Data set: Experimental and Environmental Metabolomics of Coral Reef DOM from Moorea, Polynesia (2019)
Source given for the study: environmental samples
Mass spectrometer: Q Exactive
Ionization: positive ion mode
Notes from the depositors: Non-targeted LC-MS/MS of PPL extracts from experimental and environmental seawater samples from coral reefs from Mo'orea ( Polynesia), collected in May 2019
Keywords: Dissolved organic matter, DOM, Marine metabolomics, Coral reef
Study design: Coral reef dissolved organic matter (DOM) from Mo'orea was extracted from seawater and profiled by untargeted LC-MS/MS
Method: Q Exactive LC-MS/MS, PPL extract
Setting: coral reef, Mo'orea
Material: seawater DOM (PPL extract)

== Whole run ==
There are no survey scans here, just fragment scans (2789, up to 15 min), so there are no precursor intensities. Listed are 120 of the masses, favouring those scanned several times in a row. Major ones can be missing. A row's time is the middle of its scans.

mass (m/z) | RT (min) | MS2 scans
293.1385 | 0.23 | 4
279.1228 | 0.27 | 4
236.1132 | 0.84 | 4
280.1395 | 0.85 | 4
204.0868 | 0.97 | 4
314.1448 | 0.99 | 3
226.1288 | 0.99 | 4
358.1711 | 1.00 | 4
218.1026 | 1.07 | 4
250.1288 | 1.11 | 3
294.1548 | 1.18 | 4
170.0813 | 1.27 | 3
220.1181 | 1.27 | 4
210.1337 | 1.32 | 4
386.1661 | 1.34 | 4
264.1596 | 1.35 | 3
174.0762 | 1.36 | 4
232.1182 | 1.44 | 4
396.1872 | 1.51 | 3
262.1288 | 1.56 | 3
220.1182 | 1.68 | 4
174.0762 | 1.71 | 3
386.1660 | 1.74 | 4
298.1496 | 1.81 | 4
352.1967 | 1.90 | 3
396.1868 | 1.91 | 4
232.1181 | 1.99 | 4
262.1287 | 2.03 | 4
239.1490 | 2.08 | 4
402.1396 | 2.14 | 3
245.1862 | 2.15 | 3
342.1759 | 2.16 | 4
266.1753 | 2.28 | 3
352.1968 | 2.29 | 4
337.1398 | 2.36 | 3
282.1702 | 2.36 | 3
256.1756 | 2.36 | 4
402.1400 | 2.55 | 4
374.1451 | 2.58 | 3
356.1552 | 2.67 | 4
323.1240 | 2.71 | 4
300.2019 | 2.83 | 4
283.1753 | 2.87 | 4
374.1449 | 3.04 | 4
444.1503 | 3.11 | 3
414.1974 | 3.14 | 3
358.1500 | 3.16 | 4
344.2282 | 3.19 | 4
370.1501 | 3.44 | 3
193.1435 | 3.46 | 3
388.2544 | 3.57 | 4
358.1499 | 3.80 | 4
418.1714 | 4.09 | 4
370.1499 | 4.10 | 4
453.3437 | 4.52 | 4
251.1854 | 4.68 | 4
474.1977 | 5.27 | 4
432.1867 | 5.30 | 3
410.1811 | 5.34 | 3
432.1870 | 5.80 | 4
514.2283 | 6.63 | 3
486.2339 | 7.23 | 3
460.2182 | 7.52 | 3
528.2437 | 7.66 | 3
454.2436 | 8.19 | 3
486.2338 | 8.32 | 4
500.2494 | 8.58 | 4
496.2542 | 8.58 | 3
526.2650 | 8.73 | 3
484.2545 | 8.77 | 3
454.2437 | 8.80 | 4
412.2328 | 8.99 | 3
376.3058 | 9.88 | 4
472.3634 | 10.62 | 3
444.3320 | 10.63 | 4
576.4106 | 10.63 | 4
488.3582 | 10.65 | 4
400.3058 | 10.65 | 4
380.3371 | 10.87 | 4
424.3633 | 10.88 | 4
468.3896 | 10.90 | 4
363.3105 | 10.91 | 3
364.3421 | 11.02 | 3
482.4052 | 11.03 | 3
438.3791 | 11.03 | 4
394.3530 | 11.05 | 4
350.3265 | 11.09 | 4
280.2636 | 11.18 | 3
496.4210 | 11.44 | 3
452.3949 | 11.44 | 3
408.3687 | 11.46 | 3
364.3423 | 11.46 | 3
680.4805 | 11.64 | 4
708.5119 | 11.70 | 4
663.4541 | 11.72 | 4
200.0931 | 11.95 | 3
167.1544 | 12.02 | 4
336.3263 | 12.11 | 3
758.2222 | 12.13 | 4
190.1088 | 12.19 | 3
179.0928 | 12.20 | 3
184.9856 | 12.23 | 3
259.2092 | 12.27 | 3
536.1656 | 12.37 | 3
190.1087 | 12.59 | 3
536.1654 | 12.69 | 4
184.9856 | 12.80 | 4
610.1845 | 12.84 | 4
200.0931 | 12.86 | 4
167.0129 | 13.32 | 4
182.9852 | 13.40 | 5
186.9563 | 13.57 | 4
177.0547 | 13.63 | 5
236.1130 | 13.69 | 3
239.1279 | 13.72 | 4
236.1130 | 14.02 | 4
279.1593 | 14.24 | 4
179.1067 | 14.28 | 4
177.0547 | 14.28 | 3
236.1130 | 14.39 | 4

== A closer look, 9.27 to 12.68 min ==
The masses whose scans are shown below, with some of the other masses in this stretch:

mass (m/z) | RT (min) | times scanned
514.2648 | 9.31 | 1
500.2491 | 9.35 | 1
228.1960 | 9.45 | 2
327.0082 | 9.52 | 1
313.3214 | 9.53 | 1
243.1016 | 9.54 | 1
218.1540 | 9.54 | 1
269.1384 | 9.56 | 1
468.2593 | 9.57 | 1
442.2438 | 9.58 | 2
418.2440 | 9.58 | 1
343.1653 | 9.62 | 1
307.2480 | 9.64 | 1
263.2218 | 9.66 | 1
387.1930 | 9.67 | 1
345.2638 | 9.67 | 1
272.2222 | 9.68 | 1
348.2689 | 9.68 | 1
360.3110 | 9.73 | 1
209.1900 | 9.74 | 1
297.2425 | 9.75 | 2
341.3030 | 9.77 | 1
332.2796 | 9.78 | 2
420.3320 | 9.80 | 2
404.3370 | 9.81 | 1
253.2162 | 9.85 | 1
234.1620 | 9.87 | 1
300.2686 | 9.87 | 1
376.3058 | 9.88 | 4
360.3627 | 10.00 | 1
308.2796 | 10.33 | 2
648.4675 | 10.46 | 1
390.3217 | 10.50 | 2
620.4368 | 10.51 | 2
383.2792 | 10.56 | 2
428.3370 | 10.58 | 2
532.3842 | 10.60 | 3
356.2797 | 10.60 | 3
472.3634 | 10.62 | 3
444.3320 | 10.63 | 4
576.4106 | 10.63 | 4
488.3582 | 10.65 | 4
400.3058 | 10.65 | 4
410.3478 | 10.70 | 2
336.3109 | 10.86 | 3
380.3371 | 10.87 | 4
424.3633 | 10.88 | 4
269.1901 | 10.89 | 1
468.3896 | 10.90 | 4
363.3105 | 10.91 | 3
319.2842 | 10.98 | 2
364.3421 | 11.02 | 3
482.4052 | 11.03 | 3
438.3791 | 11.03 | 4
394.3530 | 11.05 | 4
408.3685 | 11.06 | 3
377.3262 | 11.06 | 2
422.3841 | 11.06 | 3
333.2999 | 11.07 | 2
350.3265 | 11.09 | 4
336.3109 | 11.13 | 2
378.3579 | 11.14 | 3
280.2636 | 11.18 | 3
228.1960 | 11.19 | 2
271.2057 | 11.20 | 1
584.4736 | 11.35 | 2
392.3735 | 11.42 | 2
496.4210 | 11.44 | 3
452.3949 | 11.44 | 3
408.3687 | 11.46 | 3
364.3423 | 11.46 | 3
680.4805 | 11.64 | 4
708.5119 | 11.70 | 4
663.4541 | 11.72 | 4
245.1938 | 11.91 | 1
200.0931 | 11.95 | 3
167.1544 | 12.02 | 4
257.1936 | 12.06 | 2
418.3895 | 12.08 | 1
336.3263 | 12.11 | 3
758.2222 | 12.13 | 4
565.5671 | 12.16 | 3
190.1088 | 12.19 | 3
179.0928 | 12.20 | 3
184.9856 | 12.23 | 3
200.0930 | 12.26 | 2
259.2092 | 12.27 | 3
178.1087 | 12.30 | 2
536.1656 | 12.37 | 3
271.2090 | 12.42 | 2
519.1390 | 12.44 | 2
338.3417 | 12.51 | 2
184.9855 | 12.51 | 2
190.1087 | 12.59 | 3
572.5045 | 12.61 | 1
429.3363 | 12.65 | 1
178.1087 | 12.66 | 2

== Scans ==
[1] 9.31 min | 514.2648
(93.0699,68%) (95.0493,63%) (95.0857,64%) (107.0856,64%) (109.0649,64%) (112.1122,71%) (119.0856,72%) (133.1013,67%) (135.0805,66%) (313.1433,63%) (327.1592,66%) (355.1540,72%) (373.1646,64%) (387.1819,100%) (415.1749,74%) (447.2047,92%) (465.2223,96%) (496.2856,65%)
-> Best ion formula, uncertain: C25H40NO10+. Estimated probability 0.57.
Fragment ions: 93.0699 = C7H9+; 95.0493 = C6H7O+; 95.0857 = C7H11+; 107.0856 = C8H11+; 109.0649 = C7H9O+; 119.0856 = C9H11+; 133.1013 = C10H13+; 135.0805 = C9H11O+; 415.1749 = C23H27O7+

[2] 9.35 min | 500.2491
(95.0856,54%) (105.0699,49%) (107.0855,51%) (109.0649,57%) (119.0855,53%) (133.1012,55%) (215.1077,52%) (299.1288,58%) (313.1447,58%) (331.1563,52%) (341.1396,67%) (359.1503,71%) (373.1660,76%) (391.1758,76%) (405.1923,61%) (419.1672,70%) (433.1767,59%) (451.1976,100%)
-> Ion C24H38NO10+, likely [M+NH4]+ of C24H34O10; structure open. Estimated probability 0.97.
Fragment ions: 95.0856 = C7H11+; 105.0699 = C8H9+; 107.0855 = C8H11+; 109.0649 = C7H9O+; 119.0855 = C9H11+; 133.1012 = C10H13+; 215.1077 = C14H15O2+; 373.1660 = C21H25O6+; 391.1758 = C21H27O7+; 405.1923 = C22H29O7+; 451.1976 = C23H31O9+

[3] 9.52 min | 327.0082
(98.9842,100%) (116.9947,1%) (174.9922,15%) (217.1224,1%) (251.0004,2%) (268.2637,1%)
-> Best ion formula, uncertain: C9H19Cl3O4P+. Estimated probability 0.70.

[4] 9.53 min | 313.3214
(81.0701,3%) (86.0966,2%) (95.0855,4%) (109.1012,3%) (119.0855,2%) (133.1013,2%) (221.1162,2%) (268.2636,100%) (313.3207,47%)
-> [M+H]+ of C19H40N2O; probably N-[3-(dimethylamino)propyl]tetradecanamide, CCCCCCCCCCCCCC(=O)NCCCN(C)C or a near isomer. Estimated probability 0.79.
Fragment ions: 268.2636 = C17H34NO+ (C2H7N lost); 313.3207 = C19H41N2O+ precursor

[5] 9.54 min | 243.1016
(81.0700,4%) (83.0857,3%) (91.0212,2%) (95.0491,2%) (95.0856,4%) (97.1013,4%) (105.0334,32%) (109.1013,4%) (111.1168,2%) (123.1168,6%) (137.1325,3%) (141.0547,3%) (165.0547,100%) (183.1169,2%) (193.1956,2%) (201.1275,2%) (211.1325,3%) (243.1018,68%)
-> Ion C15H15O3+, likely [M+H]+ of C15H14O3; structure open. Estimated probability 0.99.
Fragment ions: 81.0700 = C6H9+ (C9H6O3 lost); 105.0334 = C7H5O+ (C8H10O2 lost); 165.0547 = C9H9O3+ (C6H6 lost); 243.1018 = C15H15O3+ precursor

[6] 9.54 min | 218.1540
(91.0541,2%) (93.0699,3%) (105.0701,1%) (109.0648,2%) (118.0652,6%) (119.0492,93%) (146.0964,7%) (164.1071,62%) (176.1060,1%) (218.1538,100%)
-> Ion C14H20NO+, likely [M+H]+ of C14H19NO; structure open. Estimated probability 0.98.
Fragment ions: 118.0652 = C8H8N+ (C6H12O lost); 119.0492 = C8H7O+ (C6H13N lost); 146.0964 = C10H12N+ (C4H8O lost); 164.1071 = C10H14NO+ (C4H6 lost); 218.1538 = C14H20NO+ precursor

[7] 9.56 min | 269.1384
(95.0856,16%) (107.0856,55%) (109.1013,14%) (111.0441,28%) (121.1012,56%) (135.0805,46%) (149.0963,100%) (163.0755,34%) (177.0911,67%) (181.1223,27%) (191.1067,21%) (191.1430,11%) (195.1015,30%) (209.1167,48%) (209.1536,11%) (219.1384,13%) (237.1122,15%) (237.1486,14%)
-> Ion formula C14H21O5+; adduct and structure open. Estimated probability 1.00.
Fragment ions: 95.0856 = C7H11+ (C7H10O5 lost); 107.0856 = C8H11+ (C6H10O5 lost); 109.1013 = C8H13+ (C6H8O5 lost); 111.0441 = C6H7O2+ (C8H14O3 lost); 121.1012 = C9H13+ (C5H8O5 lost); 135.0805 = C9H11O+ (C5H10O4 lost); 149.0963 = C10H13O+ (C4H8O4 lost); 163.0755 = C10H11O2+ (C4H10O3 lost); 177.0911 = C11H13O2+ (C3H8O3 lost); 181.1223 = C11H17O2+ (C3H4O3 lost); 191.1067 = C12H15O2+ (C2H6O3 lost); 191.1430 = C13H19O+ (CH2O4 lost); 195.1015 = C11H15O3+ (C3H6O2 lost); 209.1167 = C12H17O3+ (C2H4O2 lost); 237.1122 = C13H17O4+ (CH4O lost)

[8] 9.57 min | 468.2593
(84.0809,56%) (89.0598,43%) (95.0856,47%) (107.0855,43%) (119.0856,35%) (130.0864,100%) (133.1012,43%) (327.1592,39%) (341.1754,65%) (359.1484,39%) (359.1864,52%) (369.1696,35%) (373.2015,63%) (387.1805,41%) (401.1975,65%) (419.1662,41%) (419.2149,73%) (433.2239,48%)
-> Ion formula C24H38NO8+; adduct and structure open. Estimated probability 1.00.
Fragment ions: 89.0598 = C4H9O2+; 95.0856 = C7H11+; 107.0855 = C8H11+; 119.0856 = C9H11+; 133.1012 = C10H13+; 341.1754 = C21H25O4+; 359.1864 = C21H27O5+; 369.1696 = C22H25O5+; 373.2015 = C22H29O5+; 387.1805 = C22H27O6+

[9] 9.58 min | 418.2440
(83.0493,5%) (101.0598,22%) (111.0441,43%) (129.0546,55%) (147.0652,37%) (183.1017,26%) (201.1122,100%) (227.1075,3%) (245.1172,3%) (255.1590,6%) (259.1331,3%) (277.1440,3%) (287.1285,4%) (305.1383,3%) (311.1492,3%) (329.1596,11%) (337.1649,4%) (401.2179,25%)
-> Ion formula C20H36NO8+; adduct and structure open. Estimated probability 1.00.
Fragment ions: 83.0493 = C5H7O+; 101.0598 = C5H9O2+; 111.0441 = C6H7O2+; 129.0546 = C6H9O3+; 147.0652 = C6H11O4+; 183.1017 = C10H15O3+; 201.1122 = C10H17O4+; 255.1590 = C14H23O4+ (C6H13NO4 lost); 329.1596 = C16H25O7+ (C4H11NO lost); 401.2179 = C20H33O8+ (NH3 lost)

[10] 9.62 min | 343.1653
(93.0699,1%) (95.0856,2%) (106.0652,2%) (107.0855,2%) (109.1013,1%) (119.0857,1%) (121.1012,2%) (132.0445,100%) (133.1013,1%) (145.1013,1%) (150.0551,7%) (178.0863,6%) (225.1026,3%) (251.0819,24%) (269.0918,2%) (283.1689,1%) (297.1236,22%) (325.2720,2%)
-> [M+H]+ of C19H22N2O4; a weak lead is CCOC(=O)Nc1ccccc1Cc1ccccc1NC(=O)OCC or something close to it. Estimated probability 0.52.
Structure candidates for C19H22N2O4 [M+H]+, most likely first: CCOC(=O)Nc1ccccc1Cc1ccccc1NC(=O)OCC 32%; CCOC(=O)Nc1ccc(Cc2ccc(NC(=O)OCC)cc2)cc1 26%; CCOC(=O)Nc1ccc(Cc2ccccc2NC(=O)OCC)cc1 6%; something else 36%
Fragment ions: 132.0445 = C8H6NO+; 150.0551 = C8H8NO2+ (C11H15NO2 lost); 178.0863 = C10H12NO2+ (C9H11NO2 lost); 297.1236 = C17H17N2O3+ (C2H6O lost)

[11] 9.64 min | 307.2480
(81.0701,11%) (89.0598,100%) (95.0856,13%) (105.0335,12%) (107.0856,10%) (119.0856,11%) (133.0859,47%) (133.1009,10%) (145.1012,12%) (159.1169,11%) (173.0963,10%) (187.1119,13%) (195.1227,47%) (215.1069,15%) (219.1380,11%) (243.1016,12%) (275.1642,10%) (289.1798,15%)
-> Ion C16H35O5+, likely [M+H]+ of C16H34O5; structure open. Estimated probability 0.96.
Structure candidates for C16H34O5 [M+H]+, most likely first: CCCCCCCCOCCOCCOCCOCCO 28%; something else 72%
Fragment ions: 81.0701 = C6H9+; 89.0598 = C4H9O2+; 95.0856 = C7H11+; 107.0856 = C8H11+; 119.0856 = C9H11+; 133.0859 = C6H13O3+ (C10H22O2 lost); 133.1009 = C10H13+; 145.1012 = C11H13+; 159.1169 = C12H15+; 195.1227 = C8H19O5+ (C8H16 lost)

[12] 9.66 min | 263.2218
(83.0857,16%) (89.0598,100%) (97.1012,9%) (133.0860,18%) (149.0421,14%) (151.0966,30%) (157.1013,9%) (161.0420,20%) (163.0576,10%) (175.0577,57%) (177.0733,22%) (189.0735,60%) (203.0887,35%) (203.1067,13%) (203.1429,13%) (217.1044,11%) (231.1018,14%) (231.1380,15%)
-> Ion formula C14H31O4+; adduct and structure open. This scan alone may not settle the call.

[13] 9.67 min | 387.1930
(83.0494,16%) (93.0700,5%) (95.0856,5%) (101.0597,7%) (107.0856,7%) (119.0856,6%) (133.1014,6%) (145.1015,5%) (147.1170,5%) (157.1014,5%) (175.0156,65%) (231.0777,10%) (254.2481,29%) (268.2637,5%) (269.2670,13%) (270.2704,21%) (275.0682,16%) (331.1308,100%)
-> Ion C21H27N2O5+, likely [M+H]+ of C21H26N2O5; structure open.

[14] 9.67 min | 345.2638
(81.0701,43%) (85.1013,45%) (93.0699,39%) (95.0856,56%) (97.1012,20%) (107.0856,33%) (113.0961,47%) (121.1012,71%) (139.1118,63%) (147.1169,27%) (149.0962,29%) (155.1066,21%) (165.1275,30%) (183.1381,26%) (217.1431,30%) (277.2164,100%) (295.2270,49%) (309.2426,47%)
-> A weak lead: FA 18:1;O3 methyl ester, C19H36O5, [M+H]+. Estimated probability 0.54.
Fragment ions: 81.0701 = C6H9+; 85.1013 = C6H13+; 93.0699 = C7H9+; 95.0856 = C7H11+; 97.1012 = C7H13+; 107.0856 = C8H11+; 113.0961 = C7H13O+; 121.1012 = C9H13+; 139.1118 = C9H15O+; 147.1169 = C11H15+; 149.0962 = C10H13O+; 155.1066 = C9H15O2+ (C10H22O3 lost); 165.1275 = C11H17O+; 183.1381 = C11H19O2+ (C8H18O3 lost); 217.1431 = C11H21O4+ (C8H16O lost); 277.2164 = C18H29O2+; 295.2270 = C18H31O3+; 309.2426 = C19H33O3+ (2 H2O lost)

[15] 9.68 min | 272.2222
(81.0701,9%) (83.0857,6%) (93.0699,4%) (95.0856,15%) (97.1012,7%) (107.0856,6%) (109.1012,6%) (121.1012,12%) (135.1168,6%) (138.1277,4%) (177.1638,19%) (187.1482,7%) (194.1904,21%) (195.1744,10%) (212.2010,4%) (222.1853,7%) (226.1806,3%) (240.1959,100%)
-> Ion formula C15H30NO3+; adduct and structure open. Estimated probability 1.00.
Fragment ions: 81.0701 = C6H9+ (C9H21NO3 lost); 83.0857 = C6H11+ (C9H19NO3 lost); 93.0699 = C7H9+; 95.0856 = C7H11+ (C8H19NO3 lost); 97.1012 = C7H13+ (C8H17NO3 lost); 107.0856 = C8H11+; 109.1012 = C8H13+ (C7H17NO3 lost); 121.1012 = C9H13+; 135.1168 = C10H15+; 138.1277 = C9H16N+ (C6H14O3 lost); 177.1638 = C13H21+; 187.1482 = C14H19+; 194.1904 = C13H24N+ (C2H6O3 lost); 195.1744 = C13H23O+ (C2H7NO2 lost); 212.2010 = C13H26NO+ (C2H4O2 lost); 222.1853 = C14H24NO+; 240.1959 = C14H26NO2+ (CH4O lost)

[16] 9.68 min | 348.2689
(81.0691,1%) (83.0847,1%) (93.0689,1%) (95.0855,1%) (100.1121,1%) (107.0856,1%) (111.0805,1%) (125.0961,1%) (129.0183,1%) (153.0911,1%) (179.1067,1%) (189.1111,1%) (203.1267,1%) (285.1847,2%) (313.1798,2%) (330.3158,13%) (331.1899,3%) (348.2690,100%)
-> By mass alone: 129.0183 C5H5O4+, 125.0961 C8H13O+, 111.0805 C7H11O+, 107.0856 C8H11+, 100.1121 C6H14N+, 95.0855 C7H11+.

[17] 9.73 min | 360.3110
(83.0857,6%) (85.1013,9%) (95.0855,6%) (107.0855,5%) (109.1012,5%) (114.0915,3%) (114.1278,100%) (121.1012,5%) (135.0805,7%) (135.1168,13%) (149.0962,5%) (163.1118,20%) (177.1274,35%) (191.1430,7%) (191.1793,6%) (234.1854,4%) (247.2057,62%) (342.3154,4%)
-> Best ion formula, uncertain: C20H42NO4+. This scan alone may not settle the call. Estimated probability 0.80.
Fragment ions: 83.0857 = C6H11+; 85.1013 = C6H13+; 95.0855 = C7H11+; 107.0855 = C8H11+; 109.1012 = C8H13+; 121.1012 = C9H13+; 135.0805 = C9H11O+; 135.1168 = C10H15+; 149.0962 = C10H13O+; 163.1118 = C11H15O+; 177.1274 = C12H17O+; 191.1430 = C13H19O+; 191.1793 = C14H23+; 247.2057 = C17H27O+

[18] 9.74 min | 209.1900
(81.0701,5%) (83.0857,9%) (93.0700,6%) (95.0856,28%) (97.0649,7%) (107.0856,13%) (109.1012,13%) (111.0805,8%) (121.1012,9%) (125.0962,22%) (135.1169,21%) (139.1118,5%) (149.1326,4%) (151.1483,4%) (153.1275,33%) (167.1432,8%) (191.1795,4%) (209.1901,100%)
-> Ion formula C14H25O+; adduct and structure open. Estimated probability 1.00.
Fragment ions: 81.0701 = C6H9+ (C8H16O lost); 83.0857 = C6H11+ (C8H14O lost); 93.0700 = C7H9+ (C7H16O lost); 95.0856 = C7H11+ (C7H14O lost); 97.0649 = C6H9O+ (C8H16 lost); 107.0856 = C8H11+ (C6H14O lost); 109.1012 = C8H13+ (C6H12O lost); 111.0805 = C7H11O+ (C7H14 lost); 121.1012 = C9H13+ (C5H12O lost); 125.0962 = C8H13O+ (C6H12 lost); 135.1169 = C10H15+ (C4H10O lost); 139.1118 = C9H15O+ (C5H10 lost); 149.1326 = C11H17+ (C3H8O lost); 151.1483 = C11H19+ (C3H6O lost); 153.1275 = C10H17O+ (C4H8 lost); 167.1432 = C11H19O+ (C3H6 lost); 191.1795 = C14H23+ (H2O lost); 209.1901 = C14H25O+ precursor

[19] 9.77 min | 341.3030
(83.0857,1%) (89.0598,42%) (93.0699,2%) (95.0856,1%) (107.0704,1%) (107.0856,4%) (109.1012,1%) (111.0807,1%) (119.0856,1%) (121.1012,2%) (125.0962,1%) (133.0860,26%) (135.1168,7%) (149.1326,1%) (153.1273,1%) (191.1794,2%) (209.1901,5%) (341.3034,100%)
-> By mass alone: 135.1168 C10H15+, 133.0860 C6H13O3+, 121.1012 C9H13+, 107.0856 C8H11+, 89.0598 C4H9O2+. Possible markers: 133.0860 (polyethylene glycol unit), 89.0598 (polyethylene glycol unit).

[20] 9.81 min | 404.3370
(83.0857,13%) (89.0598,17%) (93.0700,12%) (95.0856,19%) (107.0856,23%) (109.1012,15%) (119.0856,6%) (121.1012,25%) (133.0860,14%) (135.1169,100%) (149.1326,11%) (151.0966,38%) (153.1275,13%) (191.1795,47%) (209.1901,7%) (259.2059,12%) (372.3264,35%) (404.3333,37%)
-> Formula candidates: C22H46NO5+ 0.67. If C22H46NO5+: fragments: 209.1901 C14H25O+, 191.1795 C14H23+, 153.1275 C10H17O+, 151.0966 C6H15O4+, 149.1326 C11H17+, 135.1169 C10H15+, 121.1012 C9H13+, 119.0856 C9H11+, 109.1012 C8H13+, 107.0856 C8H11+, 95.0856 C7H11+, 93.0700 C7H9+, 83.0857 C6H11+.

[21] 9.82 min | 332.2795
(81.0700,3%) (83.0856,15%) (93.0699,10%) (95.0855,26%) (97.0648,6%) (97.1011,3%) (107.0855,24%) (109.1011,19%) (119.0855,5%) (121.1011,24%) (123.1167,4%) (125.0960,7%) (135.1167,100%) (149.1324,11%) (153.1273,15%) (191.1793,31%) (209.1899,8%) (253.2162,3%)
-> Ion C18H38NO4+, likely [M+NH4]+ of C18H34O4; structure open. Estimated probability 0.89.
Structure candidates for C18H34O4 [M+NH4]+, most likely first: CC(C)CC(C)(C#CC(C)(CC(C)C)OCCO)OCCO 29%; something else 71%
Fragment ions: 83.0856 = C6H11+; 93.0699 = C7H9+; 95.0855 = C7H11+; 97.0648 = C6H9O+; 107.0855 = C8H11+; 109.1011 = C8H13+; 119.0855 = C9H11+; 121.1011 = C9H13+; 125.0960 = C8H13O+; 135.1167 = C10H15+; 149.1324 = C11H17+; 153.1273 = C10H17O+

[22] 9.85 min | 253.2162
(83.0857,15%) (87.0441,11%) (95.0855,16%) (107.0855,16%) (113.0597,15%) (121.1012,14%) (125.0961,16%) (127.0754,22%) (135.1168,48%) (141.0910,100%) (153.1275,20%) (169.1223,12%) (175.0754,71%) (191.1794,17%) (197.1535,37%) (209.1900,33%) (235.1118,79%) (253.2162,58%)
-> Best ion formula, uncertain: C16H29O2+. Estimated probability 0.75.
Fragment ions: 83.0857 = C6H11+ (C10H18O2 lost); 87.0441 = C4H7O2+ (C12H22 lost); 95.0855 = C7H11+ (C9H18O2 lost); 107.0855 = C8H11+ (C8H18O2 lost); 113.0597 = C6H9O2+ (C10H20 lost); 121.1012 = C9H13+ (C7H16O2 lost); 125.0961 = C8H13O+ (C8H16O lost); 127.0754 = C7H11O2+ (C9H18 lost); 135.1168 = C10H15+ (C6H14O2 lost); 141.0910 = C8H13O2+ (C8H16 lost); 153.1275 = C10H17O+ (C6H12O lost); 169.1223 = C10H17O2+ (C6H12 lost); 191.1794 = C14H23+ (C2H6O2 lost); 197.1535 = C12H21O2+ (C4H8 lost); 209.1900 = C14H25O+ (C2H4O lost); 253.2162 = C16H29O2+ precursor

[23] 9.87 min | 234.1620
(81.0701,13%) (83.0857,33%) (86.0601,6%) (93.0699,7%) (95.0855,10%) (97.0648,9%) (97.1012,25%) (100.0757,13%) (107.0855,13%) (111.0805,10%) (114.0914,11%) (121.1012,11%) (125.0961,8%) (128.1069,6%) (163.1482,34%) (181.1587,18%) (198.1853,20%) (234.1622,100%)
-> Best ion formula, uncertain: C12H25ClNO+. Estimated probability 0.79.
Fragment ions: 81.0701 = C6H9+; 83.0857 = C6H11+ (C6H14ClNO lost); 86.0601 = C4H8NO+ (C8H17Cl lost); 93.0699 = C7H9+; 95.0855 = C7H11+; 97.0648 = C6H9O+; 97.1012 = C7H13+ (C5H12ClNO lost); 100.0757 = C5H10NO+ (C7H15Cl lost); 107.0855 = C8H11+; 111.0805 = C7H11O+; 114.0914 = C6H12NO+ (C6H13Cl lost); 121.1012 = C9H13+; 125.0961 = C8H13O+; 128.1069 = C7H14NO+ (C5H11Cl lost); 198.1853 = C12H24NO+ (HCl lost); 234.1622 = C12H25ClNO+ precursor

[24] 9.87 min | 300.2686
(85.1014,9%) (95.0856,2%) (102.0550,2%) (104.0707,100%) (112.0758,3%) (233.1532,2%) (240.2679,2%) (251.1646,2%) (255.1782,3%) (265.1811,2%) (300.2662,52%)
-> By mass alone: 85.1014 C6H13+.

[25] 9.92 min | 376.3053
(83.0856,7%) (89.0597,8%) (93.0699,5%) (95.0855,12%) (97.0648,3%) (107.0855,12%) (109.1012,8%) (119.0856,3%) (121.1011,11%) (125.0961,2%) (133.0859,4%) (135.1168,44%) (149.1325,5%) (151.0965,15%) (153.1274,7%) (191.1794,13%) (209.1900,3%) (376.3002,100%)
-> Formula candidates: C20H42NO5+ 0.64. If C20H42NO5+: fragments: 191.1794 C14H23+, 153.1274 C10H17O+, 151.0965 C6H15O4+, 149.1325 C11H17+, 135.1168 C10H15+, 125.0961 C8H13O+, 121.1011 C9H13+, 119.0856 C9H11+, 109.1012 C8H13+, 107.0855 C8H11+, 97.0648 C6H9O+, 95.0855 C7H11+, 93.0699 C7H9+, 83.0856 C6H11+.

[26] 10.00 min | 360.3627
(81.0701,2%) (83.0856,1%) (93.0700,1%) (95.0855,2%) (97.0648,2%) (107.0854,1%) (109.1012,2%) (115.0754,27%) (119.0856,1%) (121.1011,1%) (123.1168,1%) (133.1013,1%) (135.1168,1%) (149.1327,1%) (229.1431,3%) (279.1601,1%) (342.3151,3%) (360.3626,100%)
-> Best ion formula, uncertain: C25H46N+. This spectrum alone may not be enough to confirm it.

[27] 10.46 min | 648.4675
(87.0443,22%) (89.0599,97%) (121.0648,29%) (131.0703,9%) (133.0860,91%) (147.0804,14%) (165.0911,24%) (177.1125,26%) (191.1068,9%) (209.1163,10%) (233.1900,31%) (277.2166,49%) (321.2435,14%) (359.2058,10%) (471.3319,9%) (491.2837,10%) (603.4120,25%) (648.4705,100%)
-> Ion C34H66NO10+, likely [M+NH4]+ of C34H62O10; structure open. Estimated probability 0.92. Likely class: Benzene and substituted derivatives.
Structure candidates for C34H62O10 [M+NH4]+, most likely first: CCOCCOCCOCCOCCOCCOCCOCCOCCOCCOc1ccc(C(C)(C)CC(C)(C)C)cc1 (in silico) 19%; something else 81%
Fragment ions: 87.0443 = C4H7O2+; 121.0648 = C8H9O+; 131.0703 = C6H11O3+; 147.0804 = C10H11O+; 165.0911 = C10H13O2+; 191.1068 = C12H15O2+; 233.1900 = C16H25O+; 277.2166 = C18H29O2+; 321.2435 = C20H33O3+; 359.2058 = C18H31O7+; 471.3319 = C26H47O7+ (C8H19NO3 lost); 603.4120 = C32H59O10+ (C2H7N lost); 648.4705 = C34H66NO10+ precursor

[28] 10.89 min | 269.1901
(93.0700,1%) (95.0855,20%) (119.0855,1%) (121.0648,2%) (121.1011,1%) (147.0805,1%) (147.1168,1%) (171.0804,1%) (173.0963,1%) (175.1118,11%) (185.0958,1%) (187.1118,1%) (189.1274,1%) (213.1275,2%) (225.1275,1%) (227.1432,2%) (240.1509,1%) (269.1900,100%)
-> Best ion formula, uncertain: C19H25O+. This spectrum alone may not be enough to confirm it. Estimated probability 0.84.
Fragment ions: 95.0855 = C7H11+ (C12H14O lost); 119.0855 = C9H11+ (C10H14O lost); 121.0648 = C8H9O+ (C11H16 lost); 147.0805 = C10H11O+ (C9H14 lost); 147.1168 = C11H15+ (C8H10O lost); 173.0963 = C12H13O+ (C7H12 lost); 175.1118 = C12H15O+ (C7H10 lost); 187.1118 = C13H15O+ (C6H10 lost); 189.1274 = C13H17O+ (C6H8 lost); 213.1275 = C15H17O+ (C4H8 lost); 227.1432 = C16H19O+ (C3H6 lost); 269.1900 = C19H25O+ precursor

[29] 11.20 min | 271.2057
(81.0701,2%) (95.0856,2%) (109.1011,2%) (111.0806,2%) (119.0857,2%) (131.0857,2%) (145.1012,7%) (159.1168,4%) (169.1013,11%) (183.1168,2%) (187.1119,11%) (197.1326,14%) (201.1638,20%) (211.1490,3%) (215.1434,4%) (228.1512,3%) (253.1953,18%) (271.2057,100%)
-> Ion formula C19H27O+; adduct and structure open. Estimated probability 1.00.
Fragment ions: 81.0701 = C6H9+ (C13H18O lost); 95.0856 = C7H11+ (C12H16O lost); 109.1011 = C8H13+ (C11H14O lost); 111.0806 = C7H11O+ (C12H16 lost); 119.0857 = C9H11+ (C10H16O lost); 131.0857 = C10H11+ (C9H16O lost); 145.1012 = C11H13+ (C8H14O lost); 159.1168 = C12H15+ (C7H12O lost); 169.1013 = C13H13+ (C6H14O lost); 183.1168 = C14H15+ (C5H12O lost); 187.1119 = C13H15O+ (C6H12 lost); 197.1326 = C15H17+ (C4H10O lost); 201.1638 = C15H21+ (C4H6O lost); 211.1490 = C16H19+ (C3H8O lost); 215.1434 = C15H19O+ (C4H8 lost); 228.1512 = C16H20O+•; 253.1953 = C19H25+ (H2O lost); 271.2057 = C19H27O+ precursor

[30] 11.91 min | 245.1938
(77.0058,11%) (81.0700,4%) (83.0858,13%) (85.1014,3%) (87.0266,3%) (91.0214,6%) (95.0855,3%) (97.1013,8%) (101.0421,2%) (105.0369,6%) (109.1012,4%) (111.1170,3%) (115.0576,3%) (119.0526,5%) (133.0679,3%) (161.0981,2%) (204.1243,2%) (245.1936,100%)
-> Ion C14H29OS+, likely [M+H]+ of C14H28OS; structure open. Estimated probability 0.88.
Fragment ions: 77.0058 = C2H5OS+ (C12H24 lost); 81.0700 = C6H9+; 83.0858 = C6H11+ (C8H18OS lost); 85.1014 = C6H13+ (C8H16OS lost); 87.0266 = C4H7S+ (C10H22O lost); 91.0214 = C3H7OS+ (C11H22 lost); 95.0855 = C7H11+; 97.1013 = C7H13+ (C7H16OS lost); 101.0421 = C5H9S+ (C9H20O lost); 105.0369 = C4H9OS+ (C10H20 lost); 109.1012 = C8H13+; 111.1170 = C8H15+ (C6H14OS lost); 115.0576 = C6H11S+ (C8H18O lost); 119.0526 = C5H11OS+ (C9H18 lost); 133.0679 = C6H13OS+ (C8H16 lost); 245.1936 = C14H29OS+ precursor

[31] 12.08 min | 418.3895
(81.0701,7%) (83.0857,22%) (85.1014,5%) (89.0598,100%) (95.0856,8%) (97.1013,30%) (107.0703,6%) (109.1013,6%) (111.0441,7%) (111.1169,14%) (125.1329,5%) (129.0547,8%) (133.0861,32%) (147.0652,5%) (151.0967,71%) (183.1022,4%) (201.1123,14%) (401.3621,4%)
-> Ion C24H52NO4+, likely [M+NH4]+ of C24H48O4; structure open. Estimated probability 0.97.
Structure candidates for C24H48O4 [M+NH4]+, most likely first: 2-[2-[2-[(Z)-octadec-9-enoxy]ethoxy]ethoxy]ethanol, CCCCCCCCC=CCCCCCCCCOCCOCCOCCO 44%; something else 56%
Fragment ions: 81.0701 = C6H9+; 83.0857 = C6H11+; 85.1014 = C6H13+; 95.0856 = C7H11+; 97.1013 = C7H13+; 107.0703 = C4H11O3+; 109.1013 = C8H13+; 111.0441 = C6H7O2+; 111.1169 = C8H15+; 125.1329 = C9H17+; 129.0547 = C6H9O3+; 147.0652 = C6H11O4+; 151.0967 = C6H15O4+; 401.3621 = C24H49O4+ (NH3 lost)

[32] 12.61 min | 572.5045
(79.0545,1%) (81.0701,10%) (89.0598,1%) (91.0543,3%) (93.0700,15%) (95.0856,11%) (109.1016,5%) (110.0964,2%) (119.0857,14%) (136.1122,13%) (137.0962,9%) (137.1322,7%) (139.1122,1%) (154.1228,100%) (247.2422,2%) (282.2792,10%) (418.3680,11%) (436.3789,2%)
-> Best ion formula, uncertain: C37H66NO3+. Estimated probability 0.53.
Fragment ions: 81.0701 = C6H9+; 93.0700 = C7H9+; 95.0856 = C7H11+; 109.1016 = C8H13+; 119.0857 = C9H11+; 136.1122 = C9H14N+; 137.0962 = C9H13O+; 137.1322 = C10H17+; 154.1228 = C9H16NO+; 282.2792 = C18H36NO+; 418.3680 = C27H48NO2+ (C10H18O lost)

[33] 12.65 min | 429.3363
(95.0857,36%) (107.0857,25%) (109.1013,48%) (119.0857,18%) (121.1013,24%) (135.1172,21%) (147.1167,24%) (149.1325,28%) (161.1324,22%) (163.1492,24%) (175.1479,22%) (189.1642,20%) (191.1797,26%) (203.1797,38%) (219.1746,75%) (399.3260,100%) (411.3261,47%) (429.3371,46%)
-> Ion formula C28H45O3+; adduct and structure open. Estimated probability 0.99.
Fragment ions: 95.0857 = C7H11+; 107.0857 = C8H11+; 109.1013 = C8H13+; 119.0857 = C9H11+; 121.1013 = C9H13+; 135.1172 = C10H15+; 147.1167 = C11H15+; 149.1325 = C11H17+; 161.1324 = C12H17+; 163.1492 = C12H19+; 175.1479 = C13H19+; 189.1642 = C14H21+; 191.1797 = C14H23+; 203.1797 = C15H23+; 219.1746 = C15H23O+; 399.3260 = C27H43O2+ (CH2O lost); 411.3261 = C28H43O2+ (H2O lost); 429.3371 = C28H45O3+ precursor

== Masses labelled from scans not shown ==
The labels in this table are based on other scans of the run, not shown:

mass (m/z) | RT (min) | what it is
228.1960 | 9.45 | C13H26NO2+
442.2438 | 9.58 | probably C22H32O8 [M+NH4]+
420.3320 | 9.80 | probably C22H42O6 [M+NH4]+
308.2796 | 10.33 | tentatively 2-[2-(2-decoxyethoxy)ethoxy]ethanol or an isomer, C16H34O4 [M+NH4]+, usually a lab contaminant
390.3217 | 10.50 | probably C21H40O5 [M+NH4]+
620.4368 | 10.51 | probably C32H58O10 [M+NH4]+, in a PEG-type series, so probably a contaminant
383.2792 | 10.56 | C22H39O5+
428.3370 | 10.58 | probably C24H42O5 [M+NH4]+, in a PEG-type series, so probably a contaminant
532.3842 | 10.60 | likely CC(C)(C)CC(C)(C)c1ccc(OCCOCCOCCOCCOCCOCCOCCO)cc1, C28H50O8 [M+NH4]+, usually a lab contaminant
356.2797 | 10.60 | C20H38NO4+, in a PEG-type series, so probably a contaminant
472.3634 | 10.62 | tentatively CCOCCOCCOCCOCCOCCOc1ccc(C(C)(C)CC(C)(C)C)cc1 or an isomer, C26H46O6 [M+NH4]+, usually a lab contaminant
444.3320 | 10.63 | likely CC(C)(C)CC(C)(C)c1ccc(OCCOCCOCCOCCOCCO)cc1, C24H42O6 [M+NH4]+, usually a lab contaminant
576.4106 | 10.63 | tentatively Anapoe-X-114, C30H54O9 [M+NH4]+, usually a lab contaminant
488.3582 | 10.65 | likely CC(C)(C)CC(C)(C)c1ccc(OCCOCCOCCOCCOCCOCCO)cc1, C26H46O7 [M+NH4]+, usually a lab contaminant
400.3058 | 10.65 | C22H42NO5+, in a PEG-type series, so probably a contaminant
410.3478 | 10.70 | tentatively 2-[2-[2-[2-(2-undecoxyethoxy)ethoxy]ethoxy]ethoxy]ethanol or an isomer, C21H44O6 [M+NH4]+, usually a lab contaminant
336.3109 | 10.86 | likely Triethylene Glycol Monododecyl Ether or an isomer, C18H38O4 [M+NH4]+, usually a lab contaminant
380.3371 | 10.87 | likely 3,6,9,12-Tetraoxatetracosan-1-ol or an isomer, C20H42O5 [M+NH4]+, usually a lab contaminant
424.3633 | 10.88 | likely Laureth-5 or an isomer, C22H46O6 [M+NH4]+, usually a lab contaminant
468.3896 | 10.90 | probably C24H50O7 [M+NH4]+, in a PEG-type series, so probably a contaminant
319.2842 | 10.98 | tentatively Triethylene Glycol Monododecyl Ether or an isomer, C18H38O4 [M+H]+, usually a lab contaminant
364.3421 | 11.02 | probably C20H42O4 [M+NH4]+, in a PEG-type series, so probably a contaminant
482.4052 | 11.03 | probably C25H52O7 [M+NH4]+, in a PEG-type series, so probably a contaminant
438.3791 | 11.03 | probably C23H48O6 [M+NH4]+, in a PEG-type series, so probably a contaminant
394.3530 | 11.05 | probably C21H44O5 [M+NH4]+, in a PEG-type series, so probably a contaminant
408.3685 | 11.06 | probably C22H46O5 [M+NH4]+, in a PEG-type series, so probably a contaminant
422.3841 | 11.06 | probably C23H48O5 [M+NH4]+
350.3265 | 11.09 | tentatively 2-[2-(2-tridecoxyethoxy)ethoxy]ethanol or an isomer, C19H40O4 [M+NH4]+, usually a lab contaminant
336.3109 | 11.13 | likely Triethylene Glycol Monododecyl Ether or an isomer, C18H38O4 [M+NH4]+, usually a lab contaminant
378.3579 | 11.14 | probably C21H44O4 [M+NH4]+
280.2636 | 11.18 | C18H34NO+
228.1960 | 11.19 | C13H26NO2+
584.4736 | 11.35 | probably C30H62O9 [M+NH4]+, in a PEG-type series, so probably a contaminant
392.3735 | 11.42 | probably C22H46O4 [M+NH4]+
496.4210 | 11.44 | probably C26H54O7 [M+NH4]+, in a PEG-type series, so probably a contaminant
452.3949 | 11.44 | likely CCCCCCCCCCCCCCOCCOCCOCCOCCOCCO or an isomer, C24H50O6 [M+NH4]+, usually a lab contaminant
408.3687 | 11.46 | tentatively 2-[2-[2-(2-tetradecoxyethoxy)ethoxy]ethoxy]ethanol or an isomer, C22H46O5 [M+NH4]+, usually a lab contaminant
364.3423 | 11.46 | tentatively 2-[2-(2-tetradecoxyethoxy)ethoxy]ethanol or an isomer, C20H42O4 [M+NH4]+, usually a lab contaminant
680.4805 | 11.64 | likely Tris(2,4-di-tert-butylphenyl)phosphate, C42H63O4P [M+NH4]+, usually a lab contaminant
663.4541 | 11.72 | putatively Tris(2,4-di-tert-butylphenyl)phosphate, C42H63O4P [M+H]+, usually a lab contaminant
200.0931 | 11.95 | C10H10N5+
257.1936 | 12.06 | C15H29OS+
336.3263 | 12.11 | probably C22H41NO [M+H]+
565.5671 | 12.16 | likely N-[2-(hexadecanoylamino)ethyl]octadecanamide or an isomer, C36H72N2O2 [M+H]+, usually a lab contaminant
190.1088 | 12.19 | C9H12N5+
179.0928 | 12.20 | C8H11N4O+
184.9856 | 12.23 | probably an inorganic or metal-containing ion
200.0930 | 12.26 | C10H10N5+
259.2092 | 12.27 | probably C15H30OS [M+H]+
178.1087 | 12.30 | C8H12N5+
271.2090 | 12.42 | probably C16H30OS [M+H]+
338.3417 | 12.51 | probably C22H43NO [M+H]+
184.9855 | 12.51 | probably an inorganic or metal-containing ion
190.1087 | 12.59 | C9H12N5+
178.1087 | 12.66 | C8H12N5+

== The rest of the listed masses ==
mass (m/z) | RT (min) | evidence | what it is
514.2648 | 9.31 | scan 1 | tentatively C25H40NO10+
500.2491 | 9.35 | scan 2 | probably C24H34O10 [M+NH4]+
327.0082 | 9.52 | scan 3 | tentatively C9H19Cl3O4P+
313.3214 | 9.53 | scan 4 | likely N-[3-(dimethylamino)propyl]tetradecanamide or an isomer, C19H40N2O [M+H]+, usually a lab contaminant
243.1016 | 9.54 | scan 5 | probably C15H14O3 [M+H]+
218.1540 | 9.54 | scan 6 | probably C14H19NO [M+H]+
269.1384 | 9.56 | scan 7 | C14H21O5+
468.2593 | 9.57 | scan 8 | C24H38NO8+
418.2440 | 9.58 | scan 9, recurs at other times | C20H36NO8+ (perhaps background, or a peak's tail)
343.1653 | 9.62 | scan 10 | tentatively CCOC(=O)Nc1ccccc1Cc1ccccc1NC(=O)OCC or an isomer, C19H22N2O4 [M+H]+, usually a lab contaminant
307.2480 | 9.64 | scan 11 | probably C16H34O5 [M+H]+
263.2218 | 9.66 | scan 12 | probably C14H31O4+
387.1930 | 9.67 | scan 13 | probably C21H26N2O5 [M+H]+
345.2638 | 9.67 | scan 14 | tentatively FA 18:1;O3 methyl ester, C19H36O5 [M+H]+
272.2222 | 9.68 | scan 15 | C15H30NO3+
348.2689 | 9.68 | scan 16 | unknown
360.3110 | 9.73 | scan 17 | tentatively C20H42NO4+
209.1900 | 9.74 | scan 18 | C14H25O+
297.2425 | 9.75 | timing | probably [M+H-H2O]+ of the molecule that gives 332.2796 (C18H34O4)
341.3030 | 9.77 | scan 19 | unknown
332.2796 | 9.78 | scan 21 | probably C18H34O4 [M+NH4]+
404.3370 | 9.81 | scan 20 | unknown
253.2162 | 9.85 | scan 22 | tentatively C16H29O2+
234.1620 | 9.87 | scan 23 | tentatively C12H25ClNO+
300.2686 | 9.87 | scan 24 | unknown
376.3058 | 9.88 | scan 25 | unknown
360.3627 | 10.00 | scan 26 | tentatively C25H46N+
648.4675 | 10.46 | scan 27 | probably C34H62O10 [M+NH4]+, in a PEG-type series, so probably a contaminant
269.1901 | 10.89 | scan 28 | tentatively C19H25O+
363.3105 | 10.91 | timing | probably [M+H]+ of the molecule that gives 380.3371 (likely 3,6,9,12-Tetraoxatetracosan-1-ol or an isomer), usually a lab contaminant
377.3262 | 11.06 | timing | probably [M+H]+ of the molecule that gives 394.3530 (C21H44O5), in a PEG-type series, so probably a contaminant
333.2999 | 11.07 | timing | probably [M+H]+ of the molecule that gives 350.3265 (tentatively 2-[2-(2-tridecoxyethoxy)ethoxy]ethanol or an isomer), usually a lab contaminant
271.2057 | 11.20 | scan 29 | C19H27O+
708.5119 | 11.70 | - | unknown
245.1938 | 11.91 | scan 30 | probably C14H28OS [M+H]+
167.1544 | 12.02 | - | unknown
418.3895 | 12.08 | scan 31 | probably C24H48O4 [M+NH4]+
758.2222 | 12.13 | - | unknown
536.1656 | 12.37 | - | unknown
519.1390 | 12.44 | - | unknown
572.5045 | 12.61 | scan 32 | tentatively C37H66NO3+
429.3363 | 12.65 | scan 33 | C28H45O3+

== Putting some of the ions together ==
- At 9.78 min, 2 masses probably come from one molecule, C18H34O4: 332.2796 [M+NH4]+ and 297.2425 [M+H-H2O]+.
- At 10.87 min, 2 masses probably come from one molecule, likely 3,6,9,12-Tetraoxatetracosan-1-ol or an isomer (C20H42O5), usually a lab contaminant: 380.3371 [M+NH4]+ and 363.3105 [M+H]+.
- At 11.05 min, 2 masses probably come from one molecule, C21H44O5, in a PEG-type series, so probably a contaminant: 394.3530 [M+NH4]+ and 377.3262 [M+H]+.
- At 11.09 min, 2 masses probably come from one molecule, tentatively 2-[2-(2-tridecoxyethoxy)ethoxy]ethanol or an isomer (C19H40O4), usually a lab contaminant: 350.3265 [M+NH4]+ and 333.2999 [M+H]+.